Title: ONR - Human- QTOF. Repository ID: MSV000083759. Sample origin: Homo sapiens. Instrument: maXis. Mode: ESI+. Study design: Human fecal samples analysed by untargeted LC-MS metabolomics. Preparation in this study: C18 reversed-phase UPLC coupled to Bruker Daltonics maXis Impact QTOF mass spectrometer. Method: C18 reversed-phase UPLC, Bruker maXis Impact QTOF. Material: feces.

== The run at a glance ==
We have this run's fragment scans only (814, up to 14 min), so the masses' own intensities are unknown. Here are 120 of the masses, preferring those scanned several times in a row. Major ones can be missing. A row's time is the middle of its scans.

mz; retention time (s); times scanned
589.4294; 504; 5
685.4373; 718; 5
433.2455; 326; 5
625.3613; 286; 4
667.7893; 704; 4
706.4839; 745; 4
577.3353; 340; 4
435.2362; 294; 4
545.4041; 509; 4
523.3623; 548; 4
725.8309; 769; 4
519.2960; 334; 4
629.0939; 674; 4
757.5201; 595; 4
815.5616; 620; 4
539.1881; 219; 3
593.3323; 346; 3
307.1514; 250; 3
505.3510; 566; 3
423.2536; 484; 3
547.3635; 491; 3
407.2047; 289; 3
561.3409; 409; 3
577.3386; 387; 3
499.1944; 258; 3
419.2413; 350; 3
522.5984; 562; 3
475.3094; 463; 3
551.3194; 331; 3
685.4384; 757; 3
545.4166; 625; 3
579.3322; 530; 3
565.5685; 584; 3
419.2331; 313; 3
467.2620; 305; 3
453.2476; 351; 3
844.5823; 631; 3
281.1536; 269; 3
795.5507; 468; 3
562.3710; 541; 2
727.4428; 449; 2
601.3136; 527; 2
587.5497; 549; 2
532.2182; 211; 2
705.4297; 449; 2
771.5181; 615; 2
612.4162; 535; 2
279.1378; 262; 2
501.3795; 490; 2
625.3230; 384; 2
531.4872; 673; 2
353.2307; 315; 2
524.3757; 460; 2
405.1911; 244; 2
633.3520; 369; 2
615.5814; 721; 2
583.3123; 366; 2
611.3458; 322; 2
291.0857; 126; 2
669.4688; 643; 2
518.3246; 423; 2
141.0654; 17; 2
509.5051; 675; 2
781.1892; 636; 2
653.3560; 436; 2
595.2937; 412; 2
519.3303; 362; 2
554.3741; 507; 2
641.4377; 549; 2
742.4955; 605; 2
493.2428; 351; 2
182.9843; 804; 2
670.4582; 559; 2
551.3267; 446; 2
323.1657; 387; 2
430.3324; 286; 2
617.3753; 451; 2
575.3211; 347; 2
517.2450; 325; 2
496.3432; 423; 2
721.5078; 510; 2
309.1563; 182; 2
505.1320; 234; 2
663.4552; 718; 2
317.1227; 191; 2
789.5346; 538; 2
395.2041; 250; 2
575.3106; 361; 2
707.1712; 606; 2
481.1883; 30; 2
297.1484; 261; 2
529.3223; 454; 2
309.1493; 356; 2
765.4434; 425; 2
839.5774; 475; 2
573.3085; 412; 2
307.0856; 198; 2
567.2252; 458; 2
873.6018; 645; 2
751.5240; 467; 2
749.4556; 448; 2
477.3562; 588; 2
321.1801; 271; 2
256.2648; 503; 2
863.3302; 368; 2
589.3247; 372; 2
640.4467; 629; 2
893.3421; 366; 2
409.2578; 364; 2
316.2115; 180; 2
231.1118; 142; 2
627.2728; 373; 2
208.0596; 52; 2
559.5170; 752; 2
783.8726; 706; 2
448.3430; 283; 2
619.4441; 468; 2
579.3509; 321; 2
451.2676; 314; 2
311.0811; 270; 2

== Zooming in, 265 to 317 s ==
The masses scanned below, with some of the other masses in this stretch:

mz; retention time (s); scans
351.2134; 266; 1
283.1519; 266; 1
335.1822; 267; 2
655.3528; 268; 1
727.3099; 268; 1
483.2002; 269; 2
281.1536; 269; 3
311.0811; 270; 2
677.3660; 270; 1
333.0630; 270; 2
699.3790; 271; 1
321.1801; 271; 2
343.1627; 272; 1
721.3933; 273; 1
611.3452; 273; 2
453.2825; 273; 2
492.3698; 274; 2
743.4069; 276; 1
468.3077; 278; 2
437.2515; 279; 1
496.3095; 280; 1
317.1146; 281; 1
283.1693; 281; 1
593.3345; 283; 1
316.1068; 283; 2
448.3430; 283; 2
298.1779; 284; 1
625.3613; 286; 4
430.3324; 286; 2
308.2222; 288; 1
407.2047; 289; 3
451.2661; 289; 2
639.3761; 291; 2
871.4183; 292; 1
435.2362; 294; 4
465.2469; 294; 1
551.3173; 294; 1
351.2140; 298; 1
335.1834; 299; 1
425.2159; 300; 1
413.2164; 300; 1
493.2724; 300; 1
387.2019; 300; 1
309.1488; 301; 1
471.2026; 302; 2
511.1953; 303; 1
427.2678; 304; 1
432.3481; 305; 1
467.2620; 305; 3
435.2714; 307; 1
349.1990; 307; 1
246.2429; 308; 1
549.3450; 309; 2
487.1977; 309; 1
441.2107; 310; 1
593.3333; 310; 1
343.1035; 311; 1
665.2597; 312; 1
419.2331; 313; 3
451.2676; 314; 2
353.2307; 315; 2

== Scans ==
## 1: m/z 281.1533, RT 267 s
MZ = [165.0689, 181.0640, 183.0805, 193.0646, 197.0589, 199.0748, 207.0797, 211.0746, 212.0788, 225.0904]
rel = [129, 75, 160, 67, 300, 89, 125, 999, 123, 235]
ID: Likely formula C19H20O2 ([M+H]+, ion C19H21O2+). Confidence 0.77.
Peaks: 165.0689 C13H9+; 181.0640 C13H9O+; 183.0805 C13H11O+ (loss of C6H10O); 193.0646 C14H9O+ (loss of C5H12O); 197.0589 C13H9O2+ (loss of C6H12); 199.0748 C13H11O2+ (loss of C6H10); 207.0797 C15H11O+ (loss of C4H10O); 211.0746 C14H11O2+ (loss of C5H10); 225.0904 C15H13O2+ (loss of C4H8)

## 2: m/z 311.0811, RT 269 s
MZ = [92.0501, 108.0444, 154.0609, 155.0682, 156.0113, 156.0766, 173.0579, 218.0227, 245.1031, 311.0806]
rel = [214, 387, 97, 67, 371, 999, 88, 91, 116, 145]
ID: [M+H]+ of C12H14N4O4S, probably Sulfadimethoxine, COc1cc(NS(=O)(=O)c2ccc(N)cc2)nc(OC)n1. Confidence 0.79. Likely class: Benzene and substituted derivatives.
Peaks: 92.0501 C6H6N+ (*c1ccc(N)cc1); 108.0444 C6H6NO+; 154.0609 C6H8N3O2+ (*Nc1cc(OC)nc(OC)n1); 156.0113 C6H6NO2S+ (*S(=O)(=O)c1ccc(N)cc1); 156.0766 C6H10N3O2+ (*Nc1cc(OC)nc(OC)n1); 218.0227 C6H8N3O4S+ (*S(=O)(=O)Nc1cc(OC)nc(OC)n1); 245.1031 C12H13N4O2+ (loss of H2O2S); 311.0806 C12H15N4O4S+ (precursor)
Candidates for C12H14N4O4S [M+H]+, with the chance of each: Sulfadimethoxine, COc1cc(NS(=O)(=O)c2ccc(N)cc2)nc(OC)n1, p=0.79; sulphamoprine, COc1cc(OC)nc(NS(=O)(=O)c2ccc(N)cc2)n1, p=0.09; Sulfadoxine, COc1ncnc(NS(=O)(=O)c2ccc(N)cc2)c1OC, p=0.05; none of these, p=0.07

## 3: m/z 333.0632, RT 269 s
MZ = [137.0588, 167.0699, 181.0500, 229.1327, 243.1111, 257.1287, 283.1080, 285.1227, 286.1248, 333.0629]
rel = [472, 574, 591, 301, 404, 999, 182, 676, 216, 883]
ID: Comes out with scan 2, and together they fit one molecule, C12H14N4O4S, as [M+H]+ there and [M+Na]+ here. The ion is then C12H14N4NaO4S+.

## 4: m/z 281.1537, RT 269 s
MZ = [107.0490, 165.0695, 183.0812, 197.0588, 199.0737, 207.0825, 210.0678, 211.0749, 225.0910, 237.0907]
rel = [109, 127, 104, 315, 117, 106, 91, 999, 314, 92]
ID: Likely formula C19H20O2 ([M+H]+, ion C19H21O2+). Confidence 0.76.
Peaks: 107.0490 C7H7O+; 165.0695 C13H9+; 183.0812 C13H11O+ (loss of C6H10O); 197.0588 C13H9O2+ (loss of C6H12); 199.0737 C13H11O2+ (loss of C6H10); 207.0825 C15H11O+ (loss of C4H10O); 211.0749 C14H11O2+ (loss of C5H10); 225.0910 C15H13O2+ (loss of C4H8); 237.0907 C16H13O2+ (loss of C3H8)

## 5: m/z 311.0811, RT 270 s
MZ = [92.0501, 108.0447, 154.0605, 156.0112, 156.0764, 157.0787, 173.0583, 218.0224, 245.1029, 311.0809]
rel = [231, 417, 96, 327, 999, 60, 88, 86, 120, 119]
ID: [M+H]+ of C12H14N4O4S, probably Sulfadimethoxine, COc1cc(NS(=O)(=O)c2ccc(N)cc2)nc(OC)n1. Confidence 0.79. Likely class: Benzene and substituted derivatives.
Peaks: 92.0501 C6H6N+ (*c1ccc(N)cc1); 108.0447 C6H6NO+; 154.0605 C6H8N3O2+ (*Nc1cc(OC)nc(OC)n1); 156.0112 C6H6NO2S+ (*S(=O)(=O)c1ccc(N)cc1); 156.0764 C6H10N3O2+ (*Nc1cc(OC)nc(OC)n1); 245.1029 C12H13N4O2+ (loss of H2O2S); 311.0809 C12H15N4O4S+ (precursor)
Candidates for C12H14N4O4S [M+H]+, with the chance of each: Sulfadimethoxine, COc1cc(NS(=O)(=O)c2ccc(N)cc2)nc(OC)n1, p=0.79; sulphamoprine, COc1cc(OC)nc(NS(=O)(=O)c2ccc(N)cc2)n1, p=0.09; Sulfadoxine, COc1ncnc(NS(=O)(=O)c2ccc(N)cc2)c1OC, p=0.05; none of these, p=0.07

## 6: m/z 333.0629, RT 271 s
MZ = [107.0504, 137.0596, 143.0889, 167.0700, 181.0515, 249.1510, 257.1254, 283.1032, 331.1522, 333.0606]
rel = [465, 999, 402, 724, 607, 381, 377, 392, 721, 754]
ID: Appears at about the same time as scan 2, and the two masses fit one molecule, C12H14N4O4S, as [M+H]+ there and [M+Na]+ here. [M+Na]+ of C12H14N4O4S, probably Sulfadimethoxine, COc1cc(NS(=O)(=O)c2ccc(N)cc2)nc(OC)n1. Confidence 0.74. Likely class: Benzene and substituted derivatives. This ion alone may not settle the call.
Peaks: 107.0504 C7H7O+; 137.0596 C8H9O2+; 167.0700 C9H11O3+; 333.0606 C12H14N4NaO4S+ (precursor)

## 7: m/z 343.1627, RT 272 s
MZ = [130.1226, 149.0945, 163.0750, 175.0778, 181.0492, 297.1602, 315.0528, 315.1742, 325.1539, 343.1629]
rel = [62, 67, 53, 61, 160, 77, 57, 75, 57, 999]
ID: Best ion formula, uncertain: C17H24N2NaO4+. A better scan would help confirm this. Confidence 0.73.
Peaks: 130.1226 C7H16NO+; 163.0750 C10H11O2+; 297.1602 C16H22N2NaO2+ (loss of CH2O2); 325.1539 C17H22N2NaO3+ (loss of H2O); 343.1629 C17H24N2NaO4+ (precursor)

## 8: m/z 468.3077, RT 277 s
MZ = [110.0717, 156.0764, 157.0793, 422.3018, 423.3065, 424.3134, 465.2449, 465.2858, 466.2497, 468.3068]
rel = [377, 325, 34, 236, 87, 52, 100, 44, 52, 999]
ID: Likely formula C24H41N3O6 ([M+H]+, ion C24H42N3O6+). Confidence 0.74.
Peaks: 110.0717 C5H8N3+; 156.0764 C6H10N3O2+; 422.3018 C23H40N3O4+ (loss of CH2O2); 424.3134 C23H42N3O4+ (loss of CO2); 468.3068 C24H42N3O6+ (precursor)
Candidates for C24H41N3O6 [M+H]+, with the chance of each: CCCCCCCCC1OOC(CCCCCCCC(=O)NC(Cc2cnc[nH]2)C(=O)O)O1 (in silico), p=0.11; none of these, p=0.89

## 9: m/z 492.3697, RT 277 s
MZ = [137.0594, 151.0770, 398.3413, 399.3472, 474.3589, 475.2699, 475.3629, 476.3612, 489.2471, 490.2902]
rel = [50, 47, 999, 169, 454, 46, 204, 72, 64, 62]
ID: Best ion formula, uncertain: C29H50NO5+. Confidence 0.70.
Peaks: 137.0594 C8H9O2+; 151.0770 C9H11O2+; 398.3413 C27H44NO+ (loss of C2H6O4); 474.3589 C29H48NO4+ (loss of H2O)

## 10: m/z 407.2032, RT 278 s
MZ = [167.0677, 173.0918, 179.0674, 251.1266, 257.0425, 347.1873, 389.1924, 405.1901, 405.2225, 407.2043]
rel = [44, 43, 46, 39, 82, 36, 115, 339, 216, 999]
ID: Best ion formula, uncertain: C20H32NaO7+. A better scan would help confirm this.

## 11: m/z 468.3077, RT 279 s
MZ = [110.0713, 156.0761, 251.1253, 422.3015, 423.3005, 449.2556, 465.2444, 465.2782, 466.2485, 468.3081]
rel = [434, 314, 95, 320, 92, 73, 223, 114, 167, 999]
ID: Best ion formula, uncertain: C24H42N3O6+. Confidence 0.59.
Peaks: 110.0713 C5H8N3+; 156.0761 C6H10N3O2+; 422.3015 C23H40N3O4+ (loss of CH2O2); 468.3081 C24H42N3O6+ (precursor)
Candidates for C24H41N3O6 [M+H]+, with the chance of each: CCCCCCCCC1OOC(CCCCCCCC(=O)NC(Cc2cnc[nH]2)C(=O)O)O1 (in silico), p=0.11; none of these, p=0.89

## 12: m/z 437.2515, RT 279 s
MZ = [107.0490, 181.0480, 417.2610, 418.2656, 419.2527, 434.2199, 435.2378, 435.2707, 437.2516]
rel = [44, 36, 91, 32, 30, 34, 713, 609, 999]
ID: Best ion formula, uncertain: C22H38NaO7+. A better scan would help confirm this.

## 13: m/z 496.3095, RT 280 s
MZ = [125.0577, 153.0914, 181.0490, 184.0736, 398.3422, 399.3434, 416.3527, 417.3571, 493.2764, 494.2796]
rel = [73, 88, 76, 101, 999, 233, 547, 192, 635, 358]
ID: Best ion formula, uncertain: C27H46NO5S+. Confidence 0.65. Likely class: Steroids and steroid derivatives.
Peaks: 153.0914 C9H13O2+; 181.0490 C9H9O4+; 398.3422 C27H44NO+ (loss of H2O4S); 416.3527 C27H46NO2+ (loss of SO3)

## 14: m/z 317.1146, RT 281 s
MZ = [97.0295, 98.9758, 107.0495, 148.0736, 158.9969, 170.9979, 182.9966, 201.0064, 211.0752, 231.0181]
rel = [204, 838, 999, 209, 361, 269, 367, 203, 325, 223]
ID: Reads as calcium adduct ion (CaC12H23NO6+). Confidence 0.56.

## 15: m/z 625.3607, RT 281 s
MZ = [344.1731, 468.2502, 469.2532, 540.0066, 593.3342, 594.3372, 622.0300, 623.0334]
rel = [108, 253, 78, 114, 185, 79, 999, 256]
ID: Ion formula C34H49N4O7+; adduct and structure open. A better scan would help confirm this. Some main peaks are unassigned, so the spectrum may be mixed.

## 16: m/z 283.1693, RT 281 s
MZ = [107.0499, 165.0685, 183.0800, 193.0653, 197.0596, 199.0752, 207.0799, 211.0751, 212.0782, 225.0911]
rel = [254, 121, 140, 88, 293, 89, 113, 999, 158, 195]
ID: Best ion formula, uncertain: C19H23O2+. Confidence 0.64.
Peaks: 107.0499 C7H7O+; 165.0685 C13H9+; 183.0800 C13H11O+; 197.0596 C13H9O2+ (loss of C6H14); 199.0752 C13H11O2+ (loss of C6H12); 211.0751 C14H11O2+ (loss of C5H12); 225.0911 C15H13O2+ (loss of C4H10)

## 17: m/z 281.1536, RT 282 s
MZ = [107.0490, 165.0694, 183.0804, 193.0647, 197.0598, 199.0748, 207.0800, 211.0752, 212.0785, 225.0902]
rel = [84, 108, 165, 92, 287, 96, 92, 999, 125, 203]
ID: Best ion formula, uncertain: C19H21O2+. A better scan would help confirm this. Confidence 0.84.
Peaks: 107.0490 C7H7O+; 165.0694 C13H9+; 183.0804 C13H11O+ (loss of C6H10O); 193.0647 C14H9O+ (loss of C5H12O); 197.0598 C13H9O2+ (loss of C6H12); 199.0748 C13H11O2+ (loss of C6H10); 207.0800 C15H11O+ (loss of C4H10O); 211.0752 C14H11O2+ (loss of C5H10); 225.0902 C15H13O2+ (loss of C4H8)

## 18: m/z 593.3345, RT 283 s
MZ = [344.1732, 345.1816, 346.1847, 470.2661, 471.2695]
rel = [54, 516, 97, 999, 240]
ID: Best ion formula, uncertain: C33H45N4O6+. A better scan would help confirm this. Confidence 0.56.

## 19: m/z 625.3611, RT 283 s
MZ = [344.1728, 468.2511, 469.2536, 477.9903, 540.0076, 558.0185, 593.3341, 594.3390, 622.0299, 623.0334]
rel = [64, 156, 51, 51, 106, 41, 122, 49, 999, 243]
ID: Ion formula C34H49N4O7+; adduct and structure open. A better scan would help confirm this. Some main peaks are unassigned, so the spectrum may be mixed.

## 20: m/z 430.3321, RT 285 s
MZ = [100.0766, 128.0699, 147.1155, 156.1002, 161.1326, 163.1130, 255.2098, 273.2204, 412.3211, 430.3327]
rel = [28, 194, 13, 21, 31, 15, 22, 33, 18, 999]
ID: Best ion formula, uncertain: C27H44NO3+. Confidence 0.89.
Peaks: 100.0766 C5H10NO+; 128.0699 C6H10NO2+; 147.1155 C11H15+; 156.1002 C8H14NO2+; 161.1326 C12H17+; 163.1130 C11H15O+; 255.2098 C19H27+; 273.2204 C19H29O+; 412.3211 C27H42NO2+ (loss of H2O); 430.3327 C27H44NO3+ (precursor)

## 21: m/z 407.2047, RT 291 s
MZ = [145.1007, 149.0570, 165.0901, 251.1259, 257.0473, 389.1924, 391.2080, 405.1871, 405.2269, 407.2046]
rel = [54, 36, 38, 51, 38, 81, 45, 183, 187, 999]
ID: Best ion formula, uncertain: C20H32NaO7+. Confidence 0.66.
Peaks: 149.0570 C7H10NaO2+; 389.1924 C20H30NaO6+ (loss of H2O); 407.2046 C20H32NaO7+ (precursor)

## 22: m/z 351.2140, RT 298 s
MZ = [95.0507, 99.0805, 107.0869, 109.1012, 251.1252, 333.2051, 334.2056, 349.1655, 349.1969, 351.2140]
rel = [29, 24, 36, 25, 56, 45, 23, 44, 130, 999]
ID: Best ion formula, uncertain: C18H32NaO5+. A better scan would help confirm this. Confidence 0.77.
Peaks: 95.0507 C6H7O+; 99.0805 C6H11O+; 107.0869 C8H11+; 109.1012 C8H13+; 251.1252 C12H20NaO4+; 333.2051 C18H30NaO4+ (loss of H2O); 351.2140 C18H32NaO5+ (precursor)

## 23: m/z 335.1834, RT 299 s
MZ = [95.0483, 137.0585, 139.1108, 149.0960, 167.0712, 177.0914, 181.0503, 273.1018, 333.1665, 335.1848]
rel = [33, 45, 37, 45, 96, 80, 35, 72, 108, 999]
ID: Best ion formula, uncertain: C17H28NaO5+. A better scan would help confirm this. Confidence 0.64.
Peaks: 149.0960 C10H13O+; 167.0712 C9H11O3+; 177.0914 C11H13O2+; 181.0503 C9H9O4+; 335.1848 C17H28NaO5+ (precursor)

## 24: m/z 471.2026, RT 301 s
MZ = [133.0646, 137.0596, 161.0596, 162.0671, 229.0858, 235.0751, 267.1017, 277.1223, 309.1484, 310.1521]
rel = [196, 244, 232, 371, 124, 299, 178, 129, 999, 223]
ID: Best ion formula, uncertain: C26H31O8+. Confidence 0.75.
Peaks: 133.0646 C9H9O+; 137.0596 C8H9O2+; 161.0596 C10H9O2+; 229.0858 C14H13O3+; 235.0751 C16H11O2+; 267.1017 C17H15O3+; 277.1223 C19H17O2+; 309.1484 C20H21O3+

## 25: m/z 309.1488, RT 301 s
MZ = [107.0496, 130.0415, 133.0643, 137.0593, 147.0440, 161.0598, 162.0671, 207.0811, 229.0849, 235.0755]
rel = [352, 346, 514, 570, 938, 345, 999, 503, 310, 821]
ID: Best ion formula, uncertain: C20H21O3+. Confidence 0.81.
Peaks: 107.0496 C7H7O+; 133.0643 C9H9O+; 137.0593 C8H9O2+; 147.0440 C9H7O2+; 161.0598 C10H9O2+; 207.0811 C15H11O+; 229.0849 C14H13O3+ (loss of C6H8); 235.0755 C16H11O2+ (loss of C4H10O)

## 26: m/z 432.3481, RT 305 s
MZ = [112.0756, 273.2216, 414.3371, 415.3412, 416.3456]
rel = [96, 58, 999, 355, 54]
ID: [M+H]+ of C27H45NO3; a weak lead is CC1CNC2C(C)C3C(CC4C5CCC6CC(O)CCC6(C)C5CCC43C)OC2(O)C1 or something close to it. Confidence 0.51. Likely class: Steroids and steroid derivatives.
Peaks: 112.0756 C6H10NO+; 273.2216 C19H29O+; 414.3371 C27H44NO2+ (loss of H2O)
Candidates for C27H45NO3 [M+H]+, with the chance of each: CC1CNC2C(C)C3C(CC4C5CCC6CC(O)CCC6(C)C5CCC43C)OC2(O)C1, p=0.35; CC1CNC2(CC1O)OC1CC3C4CCC5CC(O)CCC5(C)C4CCC3(C)C1C2C, p=0.06; Peimine, CC1CCC2N(C1)CC1C3CC4C(CC(O)C5CC(O)CCC54C)C3CCC1C2(C)O, p=0.03; none of these, p=0.56

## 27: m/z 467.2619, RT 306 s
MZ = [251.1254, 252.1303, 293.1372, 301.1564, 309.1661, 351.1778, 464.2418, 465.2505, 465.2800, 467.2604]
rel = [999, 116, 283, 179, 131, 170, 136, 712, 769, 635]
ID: Likely formula C23H40O8 ([M+Na]+, ion C23H40NaO8+).

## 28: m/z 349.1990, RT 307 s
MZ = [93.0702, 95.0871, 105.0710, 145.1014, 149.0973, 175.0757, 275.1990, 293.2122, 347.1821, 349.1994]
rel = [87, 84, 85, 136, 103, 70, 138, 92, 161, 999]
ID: Best ion formula, uncertain: C18H30NaO5+. A better scan would help confirm this. Confidence 0.71.
Peaks: 93.0702 C7H9+; 95.0871 C7H11+; 105.0710 C8H9+; 145.1014 C11H13+; 149.0973 C10H13O+; 175.0757 C11H11O2+; 275.1990 C16H28NaO2+ (loss of C2H2O3); 349.1994 C18H30NaO5+ (precursor)

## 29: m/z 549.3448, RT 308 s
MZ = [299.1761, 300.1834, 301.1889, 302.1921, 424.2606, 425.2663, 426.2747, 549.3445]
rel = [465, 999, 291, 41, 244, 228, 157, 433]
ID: Likely formula C32H44N4O4 ([M+H]+, ion C32H45N4O4+). Confidence 0.84. Likely class: Tetrapyrroles and derivatives. A better scan would help confirm this.
Peaks: 425.2663 C27H37O4+; 549.3445 C32H45N4O4+ (precursor)

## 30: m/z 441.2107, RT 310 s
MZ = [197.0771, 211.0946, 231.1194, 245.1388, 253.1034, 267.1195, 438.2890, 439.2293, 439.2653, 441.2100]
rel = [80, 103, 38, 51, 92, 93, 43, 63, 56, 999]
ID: Best ion formula, uncertain: C20H34NaO9+.
Peaks: 197.0771 C8H14NaO4+; 253.1034 C11H18NaO5+; 267.1195 C12H20NaO5+; 441.2100 C20H34NaO9+ (precursor)

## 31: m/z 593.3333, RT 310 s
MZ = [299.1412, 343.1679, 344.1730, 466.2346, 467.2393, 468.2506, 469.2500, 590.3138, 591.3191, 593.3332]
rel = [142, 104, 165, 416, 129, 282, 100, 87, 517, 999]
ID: Best ion formula, uncertain: C33H45N4O6+. Confidence 0.56. Likely class: Tetrapyrroles and derivatives.
Candidates for C33H44N4O6 [M+H]+, with the chance of each: Urobilinogen, CCC1=C(C)C(Cc2[nH]c(Cc3[nH]c(CC4NC(=O)C(C)=C4CC)c(C)c3CCC(=O)O)c(CCC(=O)O)c2C)NC1=O, p=0.46; none of these, p=0.54

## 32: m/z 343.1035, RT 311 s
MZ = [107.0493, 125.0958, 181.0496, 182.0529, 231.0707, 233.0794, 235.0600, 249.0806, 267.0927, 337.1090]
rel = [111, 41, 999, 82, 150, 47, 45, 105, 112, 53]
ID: Best ion formula, uncertain: C15H19O9+. A better scan would help confirm this. Confidence 0.68.
Peaks: 107.0493 C7H7O+; 125.0958 C8H13O+; 181.0496 C9H9O4+; 233.0794 C13H13O4+; 235.0600 C12H11O5+

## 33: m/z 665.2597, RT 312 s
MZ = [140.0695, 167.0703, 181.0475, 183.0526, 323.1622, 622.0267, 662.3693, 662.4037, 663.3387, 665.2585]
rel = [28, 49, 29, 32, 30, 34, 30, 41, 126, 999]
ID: Ion formula C34H42NaO12+; adduct and structure open. This ion alone may not settle the call.

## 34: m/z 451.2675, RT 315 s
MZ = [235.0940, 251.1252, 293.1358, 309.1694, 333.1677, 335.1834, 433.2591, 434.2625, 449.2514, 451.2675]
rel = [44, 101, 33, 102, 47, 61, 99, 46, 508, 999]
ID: Best ion formula, uncertain: C23H40NaO7+.

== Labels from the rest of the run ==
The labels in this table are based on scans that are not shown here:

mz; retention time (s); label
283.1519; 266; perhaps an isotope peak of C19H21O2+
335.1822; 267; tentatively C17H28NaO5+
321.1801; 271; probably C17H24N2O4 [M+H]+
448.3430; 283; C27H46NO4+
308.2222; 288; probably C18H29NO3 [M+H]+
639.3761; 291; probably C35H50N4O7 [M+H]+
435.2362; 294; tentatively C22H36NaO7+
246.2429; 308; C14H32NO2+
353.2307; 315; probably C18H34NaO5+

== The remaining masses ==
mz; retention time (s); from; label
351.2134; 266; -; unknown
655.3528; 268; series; likely a PEG-type polymer or detergent, in a series with steps of C2H4O
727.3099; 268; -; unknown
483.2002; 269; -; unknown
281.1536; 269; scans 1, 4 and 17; probably C19H20O2 [M+H]+
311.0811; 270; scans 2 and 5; likely Sulfadimethoxine, C12H14N4O4S [M+H]+, often an added standard
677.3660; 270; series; likely a PEG-type polymer or detergent, in a series with steps of C2H4O
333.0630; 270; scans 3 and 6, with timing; probably [M+Na]+ of the molecule that gives 311.0811 (likely Sulfadimethoxine), often an added standard
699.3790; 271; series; likely a PEG-type polymer or detergent, in a series with steps of C2H4O
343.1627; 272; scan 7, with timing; probably [M+Na]+ of the molecule that gives 321.1801 (C17H24N2O4)
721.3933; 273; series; likely a PEG-type polymer or detergent, in a series with steps of C2H4O
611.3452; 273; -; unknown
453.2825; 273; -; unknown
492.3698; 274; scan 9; tentatively C29H50NO5+
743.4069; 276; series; likely a PEG-type polymer or detergent, in a series with steps of C2H4O
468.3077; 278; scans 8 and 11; probably C24H41N3O6 [M+H]+
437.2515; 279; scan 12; tentatively C22H38NaO7+
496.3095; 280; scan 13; tentatively C27H46NO5S+
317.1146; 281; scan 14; probably a calcium adduct ion
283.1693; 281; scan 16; tentatively C19H23O2+
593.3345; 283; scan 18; tentatively C33H45N4O6+
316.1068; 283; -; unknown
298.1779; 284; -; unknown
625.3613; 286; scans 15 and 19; probably C34H49N4O7+ (the spectrum may be mixed)
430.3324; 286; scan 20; tentatively C27H44NO3+
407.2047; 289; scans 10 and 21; tentatively C20H32NaO7+
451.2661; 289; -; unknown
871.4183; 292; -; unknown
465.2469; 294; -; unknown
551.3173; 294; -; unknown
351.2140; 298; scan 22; tentatively C18H32NaO5+
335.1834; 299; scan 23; tentatively C17H28NaO5+
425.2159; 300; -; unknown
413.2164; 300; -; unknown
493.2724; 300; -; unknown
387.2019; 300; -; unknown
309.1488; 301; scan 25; tentatively C20H21O3+
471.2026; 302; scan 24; tentatively C26H31O8+
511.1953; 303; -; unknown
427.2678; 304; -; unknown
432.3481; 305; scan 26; tentatively CC1CNC2C(C)C3C(CC4C5CCC6CC(O)CCC6(C)C5CCC43C)OC2(O)C1 or an isomer, C27H45NO3 [M+H]+
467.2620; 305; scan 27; probably C23H40O8 [M+Na]+
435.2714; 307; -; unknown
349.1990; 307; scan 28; tentatively C18H30NaO5+
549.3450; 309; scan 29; probably C32H44N4O4 [M+H]+
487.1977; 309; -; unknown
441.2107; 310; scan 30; tentatively C20H34NaO9+
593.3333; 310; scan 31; tentatively C33H45N4O6+
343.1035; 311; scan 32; tentatively C15H19O9+
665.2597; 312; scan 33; probably C34H42NaO12+
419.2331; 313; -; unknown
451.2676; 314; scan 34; tentatively C23H40NaO7+

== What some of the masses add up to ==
- At 270 s, 2 masses probably come from one molecule, likely Sulfadimethoxine (C12H14N4O4S), often an added standard: 311.0811 [M+H]+ and 333.0630 [M+Na]+.
- At 271 s, 2 masses probably come from one molecule, C17H24N2O4: 321.1801 [M+H]+ and 343.1627 [M+Na]+.